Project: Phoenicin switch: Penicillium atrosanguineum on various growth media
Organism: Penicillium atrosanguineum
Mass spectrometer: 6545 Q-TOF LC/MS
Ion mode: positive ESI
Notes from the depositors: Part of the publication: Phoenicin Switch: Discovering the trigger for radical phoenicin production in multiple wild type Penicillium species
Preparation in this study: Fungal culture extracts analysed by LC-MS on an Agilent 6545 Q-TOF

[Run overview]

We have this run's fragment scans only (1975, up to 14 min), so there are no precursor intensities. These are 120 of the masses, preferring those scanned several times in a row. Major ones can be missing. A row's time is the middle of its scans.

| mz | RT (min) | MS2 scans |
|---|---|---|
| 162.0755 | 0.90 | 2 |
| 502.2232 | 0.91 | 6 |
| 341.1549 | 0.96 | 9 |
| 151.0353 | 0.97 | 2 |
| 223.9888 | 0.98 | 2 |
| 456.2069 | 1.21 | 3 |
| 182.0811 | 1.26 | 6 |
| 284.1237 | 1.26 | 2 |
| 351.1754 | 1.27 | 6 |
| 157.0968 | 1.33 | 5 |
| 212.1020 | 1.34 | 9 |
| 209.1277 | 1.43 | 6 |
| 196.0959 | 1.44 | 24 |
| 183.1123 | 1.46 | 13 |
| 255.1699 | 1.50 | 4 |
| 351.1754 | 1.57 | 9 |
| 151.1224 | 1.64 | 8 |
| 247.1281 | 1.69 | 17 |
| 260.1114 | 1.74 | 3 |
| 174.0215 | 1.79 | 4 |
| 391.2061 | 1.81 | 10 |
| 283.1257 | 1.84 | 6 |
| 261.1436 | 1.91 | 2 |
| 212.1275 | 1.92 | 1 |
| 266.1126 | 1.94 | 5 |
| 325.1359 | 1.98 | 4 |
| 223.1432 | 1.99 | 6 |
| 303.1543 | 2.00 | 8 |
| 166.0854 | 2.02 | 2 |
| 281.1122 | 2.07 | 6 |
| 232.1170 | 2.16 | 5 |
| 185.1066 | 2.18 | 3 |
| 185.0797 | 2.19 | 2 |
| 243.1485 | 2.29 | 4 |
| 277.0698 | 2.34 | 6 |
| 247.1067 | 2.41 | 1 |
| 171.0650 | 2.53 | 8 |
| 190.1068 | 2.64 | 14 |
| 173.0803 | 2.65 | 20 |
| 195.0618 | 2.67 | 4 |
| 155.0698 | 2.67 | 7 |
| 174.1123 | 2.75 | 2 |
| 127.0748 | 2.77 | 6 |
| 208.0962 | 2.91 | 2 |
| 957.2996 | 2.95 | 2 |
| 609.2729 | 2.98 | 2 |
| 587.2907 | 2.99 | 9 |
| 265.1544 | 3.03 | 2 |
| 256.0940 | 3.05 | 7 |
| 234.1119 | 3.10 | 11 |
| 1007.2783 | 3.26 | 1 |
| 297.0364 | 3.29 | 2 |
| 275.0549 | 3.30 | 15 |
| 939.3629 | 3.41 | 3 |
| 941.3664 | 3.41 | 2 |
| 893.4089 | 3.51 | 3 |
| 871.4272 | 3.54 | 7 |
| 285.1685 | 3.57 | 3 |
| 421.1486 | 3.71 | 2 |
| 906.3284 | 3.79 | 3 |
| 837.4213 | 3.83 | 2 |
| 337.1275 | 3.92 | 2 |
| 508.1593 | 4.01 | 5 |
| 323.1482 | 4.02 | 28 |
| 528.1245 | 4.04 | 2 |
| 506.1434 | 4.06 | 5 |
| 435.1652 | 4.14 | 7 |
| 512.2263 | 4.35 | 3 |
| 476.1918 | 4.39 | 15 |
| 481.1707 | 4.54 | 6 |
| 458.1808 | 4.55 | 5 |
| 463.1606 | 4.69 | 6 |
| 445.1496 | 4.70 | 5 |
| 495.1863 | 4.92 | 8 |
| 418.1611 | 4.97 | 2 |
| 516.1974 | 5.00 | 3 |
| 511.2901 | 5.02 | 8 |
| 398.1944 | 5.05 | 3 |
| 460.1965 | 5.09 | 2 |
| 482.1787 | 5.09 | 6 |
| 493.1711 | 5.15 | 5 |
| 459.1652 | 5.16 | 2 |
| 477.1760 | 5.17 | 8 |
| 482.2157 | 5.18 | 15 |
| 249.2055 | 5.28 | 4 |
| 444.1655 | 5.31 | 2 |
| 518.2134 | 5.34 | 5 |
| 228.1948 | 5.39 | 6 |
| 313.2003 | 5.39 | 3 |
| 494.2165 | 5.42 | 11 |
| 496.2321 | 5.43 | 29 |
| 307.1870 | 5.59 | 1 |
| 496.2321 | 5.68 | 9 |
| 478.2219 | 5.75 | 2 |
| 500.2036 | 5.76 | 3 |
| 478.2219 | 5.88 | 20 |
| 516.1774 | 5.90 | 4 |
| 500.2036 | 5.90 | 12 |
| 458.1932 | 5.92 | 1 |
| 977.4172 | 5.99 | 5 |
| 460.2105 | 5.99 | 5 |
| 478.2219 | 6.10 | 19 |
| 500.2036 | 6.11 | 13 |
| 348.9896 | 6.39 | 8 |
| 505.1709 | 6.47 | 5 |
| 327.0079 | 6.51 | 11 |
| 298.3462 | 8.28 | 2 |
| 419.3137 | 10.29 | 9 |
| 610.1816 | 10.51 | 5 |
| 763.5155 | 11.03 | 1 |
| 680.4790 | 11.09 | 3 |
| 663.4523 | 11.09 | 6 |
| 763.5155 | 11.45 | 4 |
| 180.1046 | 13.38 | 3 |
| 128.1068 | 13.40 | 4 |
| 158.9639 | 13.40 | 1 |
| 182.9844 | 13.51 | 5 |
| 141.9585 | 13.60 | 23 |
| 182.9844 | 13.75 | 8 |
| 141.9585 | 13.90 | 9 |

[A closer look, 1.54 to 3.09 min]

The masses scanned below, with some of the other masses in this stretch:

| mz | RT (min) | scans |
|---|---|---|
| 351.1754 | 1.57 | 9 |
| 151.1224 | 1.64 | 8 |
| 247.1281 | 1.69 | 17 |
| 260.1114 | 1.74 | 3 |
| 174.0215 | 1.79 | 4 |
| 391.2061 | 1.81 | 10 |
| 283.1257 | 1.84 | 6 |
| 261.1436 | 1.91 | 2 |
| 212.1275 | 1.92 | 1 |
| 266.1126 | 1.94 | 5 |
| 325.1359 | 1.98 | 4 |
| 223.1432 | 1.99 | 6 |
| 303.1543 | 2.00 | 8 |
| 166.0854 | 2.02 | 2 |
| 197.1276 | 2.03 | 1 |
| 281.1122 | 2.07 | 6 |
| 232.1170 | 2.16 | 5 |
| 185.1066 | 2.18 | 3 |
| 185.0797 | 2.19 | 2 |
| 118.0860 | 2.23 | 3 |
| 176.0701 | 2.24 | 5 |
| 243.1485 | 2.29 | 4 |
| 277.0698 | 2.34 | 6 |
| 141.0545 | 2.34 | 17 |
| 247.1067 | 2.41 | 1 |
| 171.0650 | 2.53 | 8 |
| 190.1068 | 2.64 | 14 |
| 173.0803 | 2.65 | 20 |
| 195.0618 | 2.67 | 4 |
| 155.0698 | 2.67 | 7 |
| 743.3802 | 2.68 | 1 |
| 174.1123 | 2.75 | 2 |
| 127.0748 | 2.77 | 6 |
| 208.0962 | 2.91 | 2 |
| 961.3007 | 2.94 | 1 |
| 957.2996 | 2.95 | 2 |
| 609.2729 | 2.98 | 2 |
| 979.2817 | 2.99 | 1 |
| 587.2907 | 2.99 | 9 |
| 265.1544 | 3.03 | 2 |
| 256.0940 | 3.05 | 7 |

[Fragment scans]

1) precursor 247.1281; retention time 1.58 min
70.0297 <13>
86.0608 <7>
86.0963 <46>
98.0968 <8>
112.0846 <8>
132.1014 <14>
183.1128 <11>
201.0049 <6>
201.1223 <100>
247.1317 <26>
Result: Likely formula C10H18N2O5 ([M+H]+, ion C10H19N2O5+). Estimated probability 0.94.
Peak assignments:
201.1223: C9H17N2O3+ (loss of CH2O2)
183.1128: C9H15N2O2+ (loss of CH2O2 + H2O)
132.1014: C6H14NO2+
98.0968: C6H12N+
86.0963: C5H12N+
86.0608: C4H8NO+
Ranked candidates for C10H18N2O5 [M+H]+:
beta-Aspartylleucine, CC(C)CC(NC(=O)CC(N)C(=O)O)C(=O)O 0.43
Asp-Ile, CCC(C)C(NC(=O)C(N)CC(=O)O)C(=O)O 0.03
something else 0.54

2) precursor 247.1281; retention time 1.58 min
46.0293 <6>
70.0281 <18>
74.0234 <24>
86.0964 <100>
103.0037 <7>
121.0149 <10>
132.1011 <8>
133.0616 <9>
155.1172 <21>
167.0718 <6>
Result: Likely formula C10H18N2O5 ([M+H]+, ion C10H19N2O5+). Estimated probability 0.96.
Peak assignments:
155.1172: C8H15N2O+ (loss of C2H4O4)
132.1011: C6H14NO2+
86.0964: C5H12N+
74.0234: C2H4NO2+
70.0281: C3H4NO+
46.0293: CH4NO+
Ranked candidates for C10H18N2O5 [M+H]+:
beta-Aspartylleucine, CC(C)CC(NC(=O)CC(N)C(=O)O)C(=O)O 0.50
something else 0.50

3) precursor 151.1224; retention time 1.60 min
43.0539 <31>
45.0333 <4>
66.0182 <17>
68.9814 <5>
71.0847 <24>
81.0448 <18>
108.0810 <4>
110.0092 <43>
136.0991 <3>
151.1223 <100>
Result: Best ion formula, uncertain: C9H15N2+. Estimated probability 0.85.
Peak assignments:
151.1223: precursor
108.0810: C7H10N+ (loss of C2H5N)
81.0448: C4H5N2+ (loss of C5H10)
71.0847: C5H11+ (loss of C4H4N2)
43.0539: C3H7+
Ranked candidates for C9H15N2 [M]+:
1-pentylpyrazin-1-ium, CCCCC[n+]1ccncc1 0.19
1-pentylpyridazin-1-ium, CCCCC[n+]1ccccn1 0.19
1-pentylpyrimidin-1-ium, CCCCC[n+]1cccnc1 0.08
1-(3-methylbutyl)pyrazin-1-ium, CC(C)CC[n+]1ccncc1 0.04
something else 0.50

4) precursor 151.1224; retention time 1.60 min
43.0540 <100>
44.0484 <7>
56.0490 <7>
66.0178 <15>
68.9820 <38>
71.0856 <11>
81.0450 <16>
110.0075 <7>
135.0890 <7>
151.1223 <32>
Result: Composition C9H15N2+; not identified further. Estimated probability 0.97.
Peak assignments:
151.1223: precursor
81.0450: C4H5N2+ (loss of C5H10)
71.0856: C5H11+ (loss of C4H4N2)
56.0490: C3H6N+ (loss of C6H9N)
44.0484: C2H6N+
43.0540: C3H7+
Ranked candidates for C9H15N2 [M]+:
1-pentylpyrazin-1-ium, CCCCC[n+]1ccncc1 0.28
1-pentylpyridazin-1-ium, CCCCC[n+]1ccccn1 0.19
1-(3-methylbutyl)pyrazin-1-ium, CC(C)CC[n+]1ccncc1 0.13
1-pentylpyrimidin-1-ium, CCCCC[n+]1cccnc1 0.10
something else 0.30

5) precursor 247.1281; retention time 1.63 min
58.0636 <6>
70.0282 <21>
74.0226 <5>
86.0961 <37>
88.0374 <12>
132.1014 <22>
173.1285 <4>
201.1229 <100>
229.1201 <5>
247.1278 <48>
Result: Likely formula C10H18N2O5 ([M+H]+, ion C10H19N2O5+). Estimated probability 0.97.
Peak assignments:
247.1278: precursor
201.1229: C9H17N2O3+ (loss of CH2O2)
132.1014: C6H14NO2+
86.0961: C5H12N+
74.0226: C2H4NO2+
70.0282: C3H4NO+
Ranked candidates for C10H18N2O5 [M+H]+:
beta-Aspartylleucine, CC(C)CC(NC(=O)CC(N)C(=O)O)C(=O)O 0.43
Asp-Ile, CCC(C)C(NC(=O)C(N)CC(=O)O)C(=O)O 0.03
something else 0.54

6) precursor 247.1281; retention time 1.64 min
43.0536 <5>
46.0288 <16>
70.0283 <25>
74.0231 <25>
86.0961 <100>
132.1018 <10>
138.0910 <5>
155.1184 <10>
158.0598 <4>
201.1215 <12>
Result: Likely formula C10H18N2O5 ([M+H]+, ion C10H19N2O5+). Estimated probability 0.98.
Peak assignments:
155.1184: C8H15N2O+ (loss of C2H4O4)
138.0910: C8H12NO+
132.1018: C6H14NO2+
86.0961: C5H12N+
74.0231: C2H4NO2+
70.0283: C3H4NO+
46.0288: CH4NO+
43.0536: C3H7+
Ranked candidates for C10H18N2O5 [M+H]+:
beta-Aspartylleucine, CC(C)CC(NC(=O)CC(N)C(=O)O)C(=O)O 0.50
something else 0.50

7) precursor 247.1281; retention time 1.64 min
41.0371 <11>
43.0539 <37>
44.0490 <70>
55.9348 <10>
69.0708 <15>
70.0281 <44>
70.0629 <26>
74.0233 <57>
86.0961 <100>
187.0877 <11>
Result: Likely formula C10H18N2O5 ([M+H]+, ion C10H19N2O5+). Estimated probability 0.98. Likely class: Carboxylic acids and derivatives.
Peak assignments:
86.0961: C5H12N+
74.0233: C2H4NO2+
70.0281: C3H4NO+
44.0490: C2H6N+
43.0539: C3H7+
Ranked candidates for C10H18N2O5 [M+H]+:
beta-Aspartylleucine, CC(C)CC(NC(=O)CC(N)C(=O)O)C(=O)O 0.38
Leu-Asp, CC(C)CC(N)C(=O)NC(CC(=O)O)C(=O)O 0.04
something else 0.58

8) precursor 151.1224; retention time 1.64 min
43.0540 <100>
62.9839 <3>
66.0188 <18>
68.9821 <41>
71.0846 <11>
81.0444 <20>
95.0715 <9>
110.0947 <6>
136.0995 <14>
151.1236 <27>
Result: Composition C9H15N2+; not identified further. Estimated probability 0.97.
Peak assignments:
151.1236: precursor
136.0995: C8H12N2+•
81.0444: C4H5N2+ (loss of C5H10)
71.0846: C5H11+ (loss of C4H4N2)
43.0540: C3H7+
Ranked candidates for C9H15N2 [M]+:
1-pentylpyrazin-1-ium, CCCCC[n+]1ccncc1 0.28
1-pentylpyridazin-1-ium, CCCCC[n+]1ccccn1 0.19
1-(3-methylbutyl)pyrazin-1-ium, CC(C)CC[n+]1ccncc1 0.13
1-pentylpyrimidin-1-ium, CCCCC[n+]1cccnc1 0.10
something else 0.30

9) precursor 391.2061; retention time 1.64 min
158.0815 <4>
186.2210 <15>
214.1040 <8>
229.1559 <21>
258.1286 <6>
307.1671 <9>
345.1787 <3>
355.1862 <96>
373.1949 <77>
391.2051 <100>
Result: Likely formula C17H30N2O8 ([M+H]+, ion C17H31N2O8+). Estimated probability 0.93. Likely class: Carboxylic acids and derivatives.
Peak assignments:
391.2051: precursor
373.1949: C17H29N2O7+ (loss of H2O)
355.1862: C17H27N2O6+ (loss of 2 H2O)
186.2210: C12H28N+
Ranked candidates for C17H30N2O8 [M+H]+:
CC(C)CC(NC(=O)C1CCCN1CC(=O)C(O)C(O)C(O)CO)C(=O)O (in silico) 0.11
CCC(C)C(NC(=O)C1CCCN1CC(=O)C(O)C(O)C(O)CO)C(=O)O (in silico) 0.03
something else 0.86

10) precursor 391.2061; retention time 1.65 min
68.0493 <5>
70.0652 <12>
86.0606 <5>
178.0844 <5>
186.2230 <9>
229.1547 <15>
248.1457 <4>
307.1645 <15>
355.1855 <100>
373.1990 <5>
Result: Likely formula C17H30N2O8 ([M+H]+, ion C17H31N2O8+). Estimated probability 0.96. Likely class: Carboxylic acids and derivatives.
Peak assignments:
355.1855: C17H27N2O6+ (loss of 2 H2O)
307.1645: C16H23N2O4+
229.1547: C11H21N2O3+
86.0606: C4H8NO+
70.0652: C4H8N+
68.0493: C4H6N+

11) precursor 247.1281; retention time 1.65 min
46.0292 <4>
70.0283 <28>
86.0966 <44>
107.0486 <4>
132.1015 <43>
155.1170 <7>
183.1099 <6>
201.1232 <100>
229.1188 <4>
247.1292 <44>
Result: Likely formula C10H18N2O5 ([M+H]+, ion C10H19N2O5+). Estimated probability 0.98.
Peak assignments:
247.1292: precursor
229.1188: C10H17N2O4+ (loss of H2O)
201.1232: C9H17N2O3+ (loss of CH2O2)
155.1170: C8H15N2O+ (loss of C2H4O4)
132.1015: C6H14NO2+
86.0966: C5H12N+
70.0283: C3H4NO+
46.0292: CH4NO+
Ranked candidates for C10H18N2O5 [M+H]+:
beta-Aspartylleucine, CC(C)CC(NC(=O)CC(N)C(=O)O)C(=O)O 0.43
Asp-Ile, CCC(C)C(NC(=O)C(N)CC(=O)O)C(=O)O 0.03
something else 0.54

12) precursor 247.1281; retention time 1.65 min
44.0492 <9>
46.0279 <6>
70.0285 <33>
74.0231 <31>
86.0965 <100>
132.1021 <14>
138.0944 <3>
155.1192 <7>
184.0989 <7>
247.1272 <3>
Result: Likely formula C10H18N2O5 ([M+H]+, ion C10H19N2O5+). Estimated probability 0.99.
Peak assignments:
247.1272: precursor
132.1021: C6H14NO2+
86.0965: C5H12N+
74.0231: C2H4NO2+
70.0285: C3H4NO+
46.0279: CH4NO+
44.0492: C2H6N+
Ranked candidates for C10H18N2O5 [M+H]+:
beta-Aspartylleucine, CC(C)CC(NC(=O)CC(N)C(=O)O)C(=O)O 0.50
something else 0.50

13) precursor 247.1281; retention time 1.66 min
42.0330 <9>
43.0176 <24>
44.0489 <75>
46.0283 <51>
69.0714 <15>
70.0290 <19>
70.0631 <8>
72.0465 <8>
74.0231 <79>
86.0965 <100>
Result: Likely formula C10H18N2O5 ([M+H]+, ion C10H19N2O5+). Estimated probability 0.99. Likely class: Carboxylic acids and derivatives.
Peak assignments:
86.0965: C5H12N+
74.0231: C2H4NO2+
70.0290: C3H4NO+
46.0283: CH4NO+
44.0489: C2H6N+
43.0176: C2H3O+
42.0330: C2H4N+
Ranked candidates for C10H18N2O5 [M+H]+:
beta-Aspartylleucine, CC(C)CC(NC(=O)CC(N)C(=O)O)C(=O)O 0.38
Leu-Asp, CC(C)CC(N)C(=O)NC(CC(=O)O)C(=O)O 0.04
something else 0.58

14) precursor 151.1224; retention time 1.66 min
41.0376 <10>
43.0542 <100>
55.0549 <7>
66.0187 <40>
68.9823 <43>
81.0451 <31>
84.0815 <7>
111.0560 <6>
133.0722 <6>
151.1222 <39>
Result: Composition C9H15N2+; not identified further. Estimated probability 0.97.
Peak assignments:
151.1222: precursor
84.0815: C5H10N+ (loss of C4H5N)
81.0451: C4H5N2+ (loss of C5H10)
55.0549: C4H7+ (loss of C5H8N2)
43.0542: C3H7+
41.0376: C3H5+
Ranked candidates for C9H15N2 [M]+:
1-pentylpyrazin-1-ium, CCCCC[n+]1ccncc1 0.28
1-pentylpyridazin-1-ium, CCCCC[n+]1ccccn1 0.19
1-(3-methylbutyl)pyrazin-1-ium, CC(C)CC[n+]1ccncc1 0.13
1-pentylpyrimidin-1-ium, CCCCC[n+]1cccnc1 0.10
something else 0.30

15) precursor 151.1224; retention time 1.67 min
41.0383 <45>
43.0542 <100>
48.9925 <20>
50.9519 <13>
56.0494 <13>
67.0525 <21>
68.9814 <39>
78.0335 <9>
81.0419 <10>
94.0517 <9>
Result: Composition C9H15N2+; not identified further. Estimated probability 0.92.
Peak assignments:
78.0335: C5H4N+ (loss of C4H11N)
56.0494: C3H6N+ (loss of C6H9N)
43.0542: C3H7+
41.0383: C3H5+

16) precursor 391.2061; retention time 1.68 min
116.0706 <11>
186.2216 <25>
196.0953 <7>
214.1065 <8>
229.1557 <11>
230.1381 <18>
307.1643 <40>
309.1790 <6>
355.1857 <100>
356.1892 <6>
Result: Likely formula C17H30N2O8 ([M+H]+, ion C17H31N2O8+). Estimated probability 0.95. Likely class: Carboxylic acids and derivatives.
Peak assignments:
355.1857: C17H27N2O6+ (loss of 2 H2O)
309.1790: C16H25N2O4+
307.1643: C16H23N2O4+
230.1381: C11H20NO4+
229.1557: C11H21N2O3+
214.1065: C10H16NO4+
196.0953: C10H14NO3+
186.2216: C12H28N+
116.0706: C5H10NO2+

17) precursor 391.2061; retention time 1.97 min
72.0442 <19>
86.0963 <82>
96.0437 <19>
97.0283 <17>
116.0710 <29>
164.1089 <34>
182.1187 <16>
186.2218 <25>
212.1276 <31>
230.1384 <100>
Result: Likely formula C17H30N2O8 ([M+H]+, ion C17H31N2O8+). This scan alone may not settle the call. Estimated probability 0.71.
Peak assignments:
230.1384: C11H20NO4+
212.1276: C11H18NO3+
186.2218: C12H28N+
116.0710: C5H10NO2+
97.0283: C5H5O2+
96.0437: C5H6NO+
86.0963: C5H12N+
72.0442: C3H6NO+

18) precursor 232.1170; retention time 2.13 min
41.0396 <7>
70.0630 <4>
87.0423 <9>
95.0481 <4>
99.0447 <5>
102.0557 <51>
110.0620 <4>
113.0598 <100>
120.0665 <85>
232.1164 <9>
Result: Likely formula C10H17NO5 ([M+H]+, ion C10H18NO5+). Estimated probability 0.94.
Peak assignments:
232.1164: precursor
113.0598: C6H9O2+
102.0557: C4H8NO2+
99.0447: C5H7O2+
95.0481: C6H7O+
Ranked candidates for C10H17NO5 [M+H]+:
CC(=CC(=O)N(O)CCCC(=O)O)CCO (in silico) 0.21
something else 0.79

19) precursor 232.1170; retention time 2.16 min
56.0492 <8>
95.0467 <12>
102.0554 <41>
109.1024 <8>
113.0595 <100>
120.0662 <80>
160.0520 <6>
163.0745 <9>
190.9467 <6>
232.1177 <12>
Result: Likely formula C10H17NO5 ([M+H]+, ion C10H18NO5+). Estimated probability 0.92.
Peak assignments:
232.1177: precursor
120.0662: C4H10NO3+
113.0595: C6H9O2+
102.0554: C4H8NO2+
56.0492: C3H6N+
Ranked candidates for C10H17NO5 [M+H]+:
CC(=CC(=O)N(O)CCCC(=O)O)CCO (in silico) 0.21
something else 0.79

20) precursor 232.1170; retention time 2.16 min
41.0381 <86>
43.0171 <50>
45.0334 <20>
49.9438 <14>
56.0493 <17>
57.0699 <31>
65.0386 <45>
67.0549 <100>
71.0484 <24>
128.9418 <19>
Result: Likely formula C10H17NO5 ([M+H]+, ion C10H18NO5+). Estimated probability 0.93.
Peak assignments:
71.0484: C4H7O+
67.0549: C5H7+
65.0386: C5H5+
57.0699: C4H9+
56.0493: C3H6N+
45.0334: C2H5O+
43.0171: C2H3O+
41.0381: C3H5+
Ranked candidates for C10H17NO5 [M+H]+:
CC(=CC(=O)N(O)CCCC(=O)O)CCO (in silico) 0.15
something else 0.85

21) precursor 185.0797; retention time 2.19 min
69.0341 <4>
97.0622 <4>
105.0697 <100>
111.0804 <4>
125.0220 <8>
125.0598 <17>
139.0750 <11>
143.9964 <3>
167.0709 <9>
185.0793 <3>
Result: Likely formula C9H12O4 ([M+H]+, ion C9H13O4+). Estimated probability 0.85.
Peak assignments:
185.0793: precursor
167.0709: C9H11O3+ (loss of H2O)
139.0750: C8H11O2+ (loss of CH2O2)
125.0598: C7H9O2+ (loss of C2H4O2)
105.0697: C8H9+ (loss of CH4O4)

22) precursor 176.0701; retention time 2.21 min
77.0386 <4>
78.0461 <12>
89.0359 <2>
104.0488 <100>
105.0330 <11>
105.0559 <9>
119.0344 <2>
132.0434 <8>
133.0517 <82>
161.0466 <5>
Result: Likely formula C10H9NO2 ([M+H]+, ion C10H10NO2+). Estimated probability 0.99.
Peak assignments:
133.0517: C8H7NO+•
132.0434: C8H6NO+ (loss of C2H4O)
105.0330: C7H5O+ (loss of C3H5NO)
104.0488: C7H6N+ (loss of C3H4O2)
78.0461: C6H6+•
77.0386: C6H5+ (loss of C4H5NO2)

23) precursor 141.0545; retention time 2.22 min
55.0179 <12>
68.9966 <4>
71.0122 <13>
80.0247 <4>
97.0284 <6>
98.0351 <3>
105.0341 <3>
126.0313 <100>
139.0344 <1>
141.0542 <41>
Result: Likely formula C7H8O3 ([M+H]+, ion C7H9O3+). Estimated probability 0.97. Likely class: Pyrans.
Peak assignments:
141.0542: precursor
126.0313: C6H6O3+•
97.0284: C5H5O2+ (loss of C2H4O)
71.0122: C3H3O2+ (loss of C4H6O)
55.0179: C3H3O+ (loss of C4H6O2)
Ranked candidates for C7H8O3 [M+H]+:
Ethyl maltol, CCc1occc(=O)c1O 0.46
3-Methoxy-2-methyl-4H-pyran-4-one, COc1c(C)occc1=O 0.14
3-ethyl-5-hydroxypyran-4-one, CCc1cocc(O)c1=O 0.10
something else 0.30

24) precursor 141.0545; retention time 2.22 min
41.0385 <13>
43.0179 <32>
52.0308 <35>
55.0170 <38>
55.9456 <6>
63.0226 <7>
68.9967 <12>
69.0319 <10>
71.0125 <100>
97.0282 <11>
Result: Likely formula C7H8O3 ([M+H]+, ion C7H9O3+). Estimated probability 0.98.
Peak assignments:
97.0282: C5H5O2+ (loss of C2H4O)
71.0125: C3H3O2+ (loss of C4H6O)
68.9967: C3HO2+ (loss of C4H8O)
63.0226: C5H3+ (loss of C2H6O3)
55.0170: C3H3O+ (loss of C4H6O2)
43.0179: C2H3O+ (loss of C5H6O2)
41.0385: C3H5+
Ranked candidates for C7H8O3 [M+H]+:
Ethyl maltol, CCc1occc(=O)c1O 0.22
something else 0.78

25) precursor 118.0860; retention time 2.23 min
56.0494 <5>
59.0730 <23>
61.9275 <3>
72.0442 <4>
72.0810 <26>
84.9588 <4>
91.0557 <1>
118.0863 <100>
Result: Composition C5H12NO2+; not identified further. Estimated probability 1.00. Likely class: Carboxylic acids and derivatives.
Peak assignments:
118.0863: precursor
72.0810: C4H10N+ (loss of CH2O2)
72.0442: C3H6NO+ (loss of C2H6O)
56.0494: C3H6N+ (loss of C2H6O2)

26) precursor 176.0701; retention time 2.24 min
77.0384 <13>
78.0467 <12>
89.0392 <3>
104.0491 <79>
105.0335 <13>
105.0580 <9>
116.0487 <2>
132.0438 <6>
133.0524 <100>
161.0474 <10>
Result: Likely formula C10H9NO2 ([M+H]+, ion C10H10NO2+). Estimated probability 0.99.
Peak assignments:
133.0524: C8H7NO+•
132.0438: C8H6NO+ (loss of C2H4O)
105.0335: C7H5O+ (loss of C3H5NO)
104.0491: C7H6N+ (loss of C3H4O2)
78.0467: C6H6+•
77.0384: C6H5+ (loss of C4H5NO2)

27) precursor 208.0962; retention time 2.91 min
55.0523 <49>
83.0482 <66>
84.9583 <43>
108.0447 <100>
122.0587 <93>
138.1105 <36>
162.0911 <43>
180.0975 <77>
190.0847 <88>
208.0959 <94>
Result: Composition C11H14NO3+; not identified further. This scan alone may not settle the call.

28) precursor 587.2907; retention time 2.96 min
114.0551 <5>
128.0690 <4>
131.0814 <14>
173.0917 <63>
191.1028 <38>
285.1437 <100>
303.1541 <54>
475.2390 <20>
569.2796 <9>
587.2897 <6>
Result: Likely formula C26H42N4O11 ([M+H]+, ion C26H43N4O11+). Estimated probability 0.96.
Peak assignments:
587.2897: precursor
569.2796: C26H41N4O10+ (loss of H2O)
475.2390: C20H35N4O9+
303.1541: C13H23N2O6+
285.1437: C13H21N2O5+
191.1028: C7H15N2O4+
173.0917: C7H13N2O3+
131.0814: C5H11N2O2+
114.0551: C5H8NO2+
Ranked candidates for C26H42N4O11 [M+H]+:
CC(=O)NC(CCCN(O)C(=O)C=C(C)CCOC(=O)C(CCCN(O)C(=O)C=C(C)CCO)NC(C)=O)C(=O)O (in silico) 0.22
something else 0.78

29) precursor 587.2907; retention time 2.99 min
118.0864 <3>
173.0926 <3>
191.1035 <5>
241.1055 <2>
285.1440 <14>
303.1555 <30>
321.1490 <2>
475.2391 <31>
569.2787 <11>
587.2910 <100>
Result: Likely formula C26H42N4O11 ([M+H]+, ion C26H43N4O11+). Estimated probability 0.90.
Peak assignments:
587.2910: precursor
569.2787: C26H41N4O10+ (loss of H2O)
475.2391: C20H35N4O9+
321.1490: C21H21O3+
303.1555: C13H23N2O6+
285.1440: C13H21N2O5+
191.1035: C7H15N2O4+
173.0926: C7H13N2O3+
118.0864: C5H12NO2+
Ranked candidates for C26H42N4O11 [M+H]+:
CC(=O)NC(CCCN(O)C(=O)C=C(C)CCOC(=O)C(CCCN(O)C(=O)C=C(C)CCO)NC(C)=O)C(=O)O (in silico) 0.22
something else 0.78

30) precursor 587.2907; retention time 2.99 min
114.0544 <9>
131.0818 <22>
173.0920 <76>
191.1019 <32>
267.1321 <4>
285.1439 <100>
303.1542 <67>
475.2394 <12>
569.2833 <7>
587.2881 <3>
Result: Likely formula C26H42N4O11 ([M+H]+, ion C26H43N4O11+). Estimated probability 0.96.
Peak assignments:
587.2881: precursor
569.2833: C26H41N4O10+ (loss of H2O)
475.2394: C20H35N4O9+
303.1542: C13H23N2O6+
285.1439: C13H21N2O5+
191.1019: C7H15N2O4+
173.0920: C7H13N2O3+
131.0818: C5H11N2O2+
114.0544: C5H8NO2+
Ranked candidates for C26H42N4O11 [M+H]+:
CC(=O)NC(CCCN(O)C(=O)C=C(C)CCOC(=O)C(CCCN(O)C(=O)C=C(C)CCO)NC(C)=O)C(=O)O (in silico) 0.22
something else 0.78

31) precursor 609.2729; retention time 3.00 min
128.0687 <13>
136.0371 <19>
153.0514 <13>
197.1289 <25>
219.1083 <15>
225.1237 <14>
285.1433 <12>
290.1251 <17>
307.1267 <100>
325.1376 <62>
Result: Appears at about the same time as scan 28, and the two masses fit one molecule, C26H42N4O11, as [M+H]+ there and [M+Na]+ here. The ion is then C26H42N4NaO11+.
Peak assignments:
219.1083: C7H15N4O4+
136.0371: C5H7NNaO2+
128.0687: C4H11NNaO2+
Ranked candidates for C26H42N4O11 [M+Na]+:
CC(=O)NC(CCCN(O)C(=O)C=C(C)CCOC(=O)C(CCCN(O)C(=O)C=C(C)CCO)NC(C)=O)C(=O)O (in silico) 0.22
something else 0.78

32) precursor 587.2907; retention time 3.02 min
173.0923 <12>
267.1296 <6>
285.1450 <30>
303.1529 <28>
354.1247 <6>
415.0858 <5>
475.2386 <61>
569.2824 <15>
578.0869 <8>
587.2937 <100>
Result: Likely formula C26H42N4O11 ([M+H]+, ion C26H43N4O11+). Estimated probability 0.92. Likely class: Carboxylic acids and derivatives.
Peak assignments:
587.2937: precursor
569.2824: C26H41N4O10+ (loss of H2O)
475.2386: C20H35N4O9+
303.1529: C13H23N2O6+
285.1450: C13H21N2O5+
267.1296: C8H19N4O6+
173.0923: C7H13N2O3+
Ranked candidates for C26H42N4O11 [M+H]+:
CC(=O)NC(CCCN(O)C(=O)C=C(C)CCOC(=O)C(CCCN(O)C(=O)C=C(C)CCO)NC(C)=O)C(=O)O (in silico) 0.21
something else 0.79

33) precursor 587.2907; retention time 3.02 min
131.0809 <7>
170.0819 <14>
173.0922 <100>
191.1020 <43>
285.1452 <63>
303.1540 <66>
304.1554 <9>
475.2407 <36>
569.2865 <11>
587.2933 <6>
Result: Likely formula C26H42N4O11 ([M+H]+, ion C26H43N4O11+). Estimated probability 0.95.
Peak assignments:
587.2933: precursor
303.1540: C13H23N2O6+
285.1452: C13H21N2O5+
191.1020: C7H15N2O4+
173.0922: C7H13N2O3+
170.0819: C8H12NO3+
131.0809: C5H11N2O2+
Ranked candidates for C26H42N4O11 [M+H]+:
CC(=O)NC(CCCN(O)C(=O)C=C(C)CCOC(=O)C(CCCN(O)C(=O)C=C(C)CCO)NC(C)=O)C(=O)O (in silico) 0.22
something else 0.78

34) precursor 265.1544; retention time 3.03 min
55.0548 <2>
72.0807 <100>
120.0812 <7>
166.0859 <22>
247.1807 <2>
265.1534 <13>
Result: [M+H]+ of C14H20N2O3; probably Valylphenylalanine, CC(C)C(N)C(=O)NC(Cc1ccccc1)C(=O)O or a near isomer. Estimated probability 0.86. Likely class: Carboxylic acids and derivatives.
Peak assignments:
265.1534: precursor
166.0859: C9H12NO2+ (loss of C5H9NO)
120.0812: C8H10N+
72.0807: C4H10N+
Ranked candidates for C14H20N2O3 [M+H]+:
Valylphenylalanine, CC(C)C(N)C(=O)NC(Cc1ccccc1)C(=O)O 0.38
something else 0.62

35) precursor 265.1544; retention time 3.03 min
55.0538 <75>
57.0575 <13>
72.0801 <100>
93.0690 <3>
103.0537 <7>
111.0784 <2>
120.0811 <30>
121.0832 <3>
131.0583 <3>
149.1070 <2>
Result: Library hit: Valylphenylalanine; C14H20N2O3; [M+H]+; CC(C)C(N)C(=O)NC(Cc1ccccc1)C(=O)O. Compound class: Carboxylic acids and derivatives.
Peak assignments:
120.0811: C8H10N+ phenylalanine immonium
103.0537: C8H7+
93.0690: C7H9+
72.0801: C4H10N+ valine immonium
55.0538: C4H7+

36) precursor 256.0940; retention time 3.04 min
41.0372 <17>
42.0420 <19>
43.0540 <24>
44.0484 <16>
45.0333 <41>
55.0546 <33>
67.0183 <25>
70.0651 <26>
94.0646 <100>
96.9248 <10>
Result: Likely formula C13H15NO3 ([M+Na]+, ion C13H15NNaO3+). Another ion of the same compound would help confirm this. Estimated probability 0.90.
Peak assignments:
94.0646: C6H8N+
70.0651: C4H8N+
67.0183: C4H3O+
55.0546: C4H7+
45.0333: C2H5O+
44.0484: C2H6N+
43.0540: C3H7+

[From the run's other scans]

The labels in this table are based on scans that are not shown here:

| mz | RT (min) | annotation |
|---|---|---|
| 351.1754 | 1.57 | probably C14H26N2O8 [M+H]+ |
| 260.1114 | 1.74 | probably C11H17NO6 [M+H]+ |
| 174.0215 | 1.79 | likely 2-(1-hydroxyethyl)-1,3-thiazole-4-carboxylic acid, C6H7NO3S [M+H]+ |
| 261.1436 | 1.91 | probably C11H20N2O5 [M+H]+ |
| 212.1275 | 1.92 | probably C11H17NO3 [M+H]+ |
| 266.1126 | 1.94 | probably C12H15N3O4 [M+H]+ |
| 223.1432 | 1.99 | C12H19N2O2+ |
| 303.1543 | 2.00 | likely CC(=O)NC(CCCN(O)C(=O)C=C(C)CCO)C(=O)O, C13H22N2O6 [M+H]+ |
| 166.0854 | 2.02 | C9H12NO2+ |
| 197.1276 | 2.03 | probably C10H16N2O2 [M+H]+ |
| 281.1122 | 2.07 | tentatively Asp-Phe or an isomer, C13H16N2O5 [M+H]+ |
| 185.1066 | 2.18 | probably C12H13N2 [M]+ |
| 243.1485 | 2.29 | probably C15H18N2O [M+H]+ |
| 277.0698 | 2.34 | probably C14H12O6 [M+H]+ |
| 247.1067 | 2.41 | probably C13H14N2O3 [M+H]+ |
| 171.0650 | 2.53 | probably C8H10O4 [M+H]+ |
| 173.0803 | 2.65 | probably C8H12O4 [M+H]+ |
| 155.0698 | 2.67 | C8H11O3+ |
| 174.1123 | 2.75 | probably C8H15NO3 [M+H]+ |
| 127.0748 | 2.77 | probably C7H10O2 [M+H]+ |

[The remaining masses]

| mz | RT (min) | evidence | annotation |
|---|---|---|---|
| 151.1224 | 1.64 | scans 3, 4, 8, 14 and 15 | tentatively C9H15N2+ |
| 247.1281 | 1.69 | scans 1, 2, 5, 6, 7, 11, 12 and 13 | probably C10H18N2O5 [M+H]+ |
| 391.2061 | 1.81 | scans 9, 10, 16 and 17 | probably C17H30N2O8 [M+H]+ |
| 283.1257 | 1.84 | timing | probably [M+Na]+ of the molecule that gives 261.1436 (C11H20N2O5) |
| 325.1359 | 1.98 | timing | probably [M+Na]+ of the molecule that gives 303.1543 (likely CC(=O)NC(CCCN(O)C(=O)C=C(C)CCO)C(=O)O) |
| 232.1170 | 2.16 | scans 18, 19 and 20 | probably C10H17NO5 [M+H]+ |
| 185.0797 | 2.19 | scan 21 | probably C9H12O4 [M+H]+ |
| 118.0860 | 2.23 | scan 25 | C5H12NO2+ |
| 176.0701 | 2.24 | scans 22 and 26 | probably C10H9NO2 [M+H]+ |
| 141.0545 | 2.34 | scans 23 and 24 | probably C7H8O3 [M+H]+ |
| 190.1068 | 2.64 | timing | probably [M+NH4]+ of the molecule that gives 173.0803 (C8H12O4) |
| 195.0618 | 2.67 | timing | probably [M+Na]+ of the molecule that gives 173.0803 (C8H12O4) |
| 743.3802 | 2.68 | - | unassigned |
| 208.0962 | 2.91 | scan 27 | probably C11H14NO3+ |
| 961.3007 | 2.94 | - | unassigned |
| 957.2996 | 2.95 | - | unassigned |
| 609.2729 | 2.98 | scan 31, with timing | probably [M+Na]+ of the molecule that gives 587.2907 (C26H42N4O11) |
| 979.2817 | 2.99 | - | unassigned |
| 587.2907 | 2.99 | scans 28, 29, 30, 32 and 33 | probably C26H42N4O11 [M+H]+ |
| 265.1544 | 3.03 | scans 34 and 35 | likely Valylphenylalanine or an isomer, C14H20N2O3 [M+H]+ |
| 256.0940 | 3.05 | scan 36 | probably C13H15NO3 [M+Na]+ |

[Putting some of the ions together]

- At 1.91 min, 2 masses probably come from one molecule, C11H20N2O5: 261.1436 [M+H]+ and 283.1257 [M+Na]+.
- At 2.00 min, 2 masses probably come from one molecule, likely CC(=O)NC(CCCN(O)C(=O)C=C(C)CCO)C(=O)O (C13H22N2O6): 303.1543 [M+H]+ and 325.1359 [M+Na]+.
- At 2.65 min, 3 masses probably come from one molecule, C8H12O4: 173.0803 [M+H]+, 195.0618 [M+Na]+ and 190.1068 [M+NH4]+.
- At 2.99 min, 2 masses probably come from one molecule, C26H42N4O11: 587.2907 [M+H]+ and 609.2729 [M+Na]+.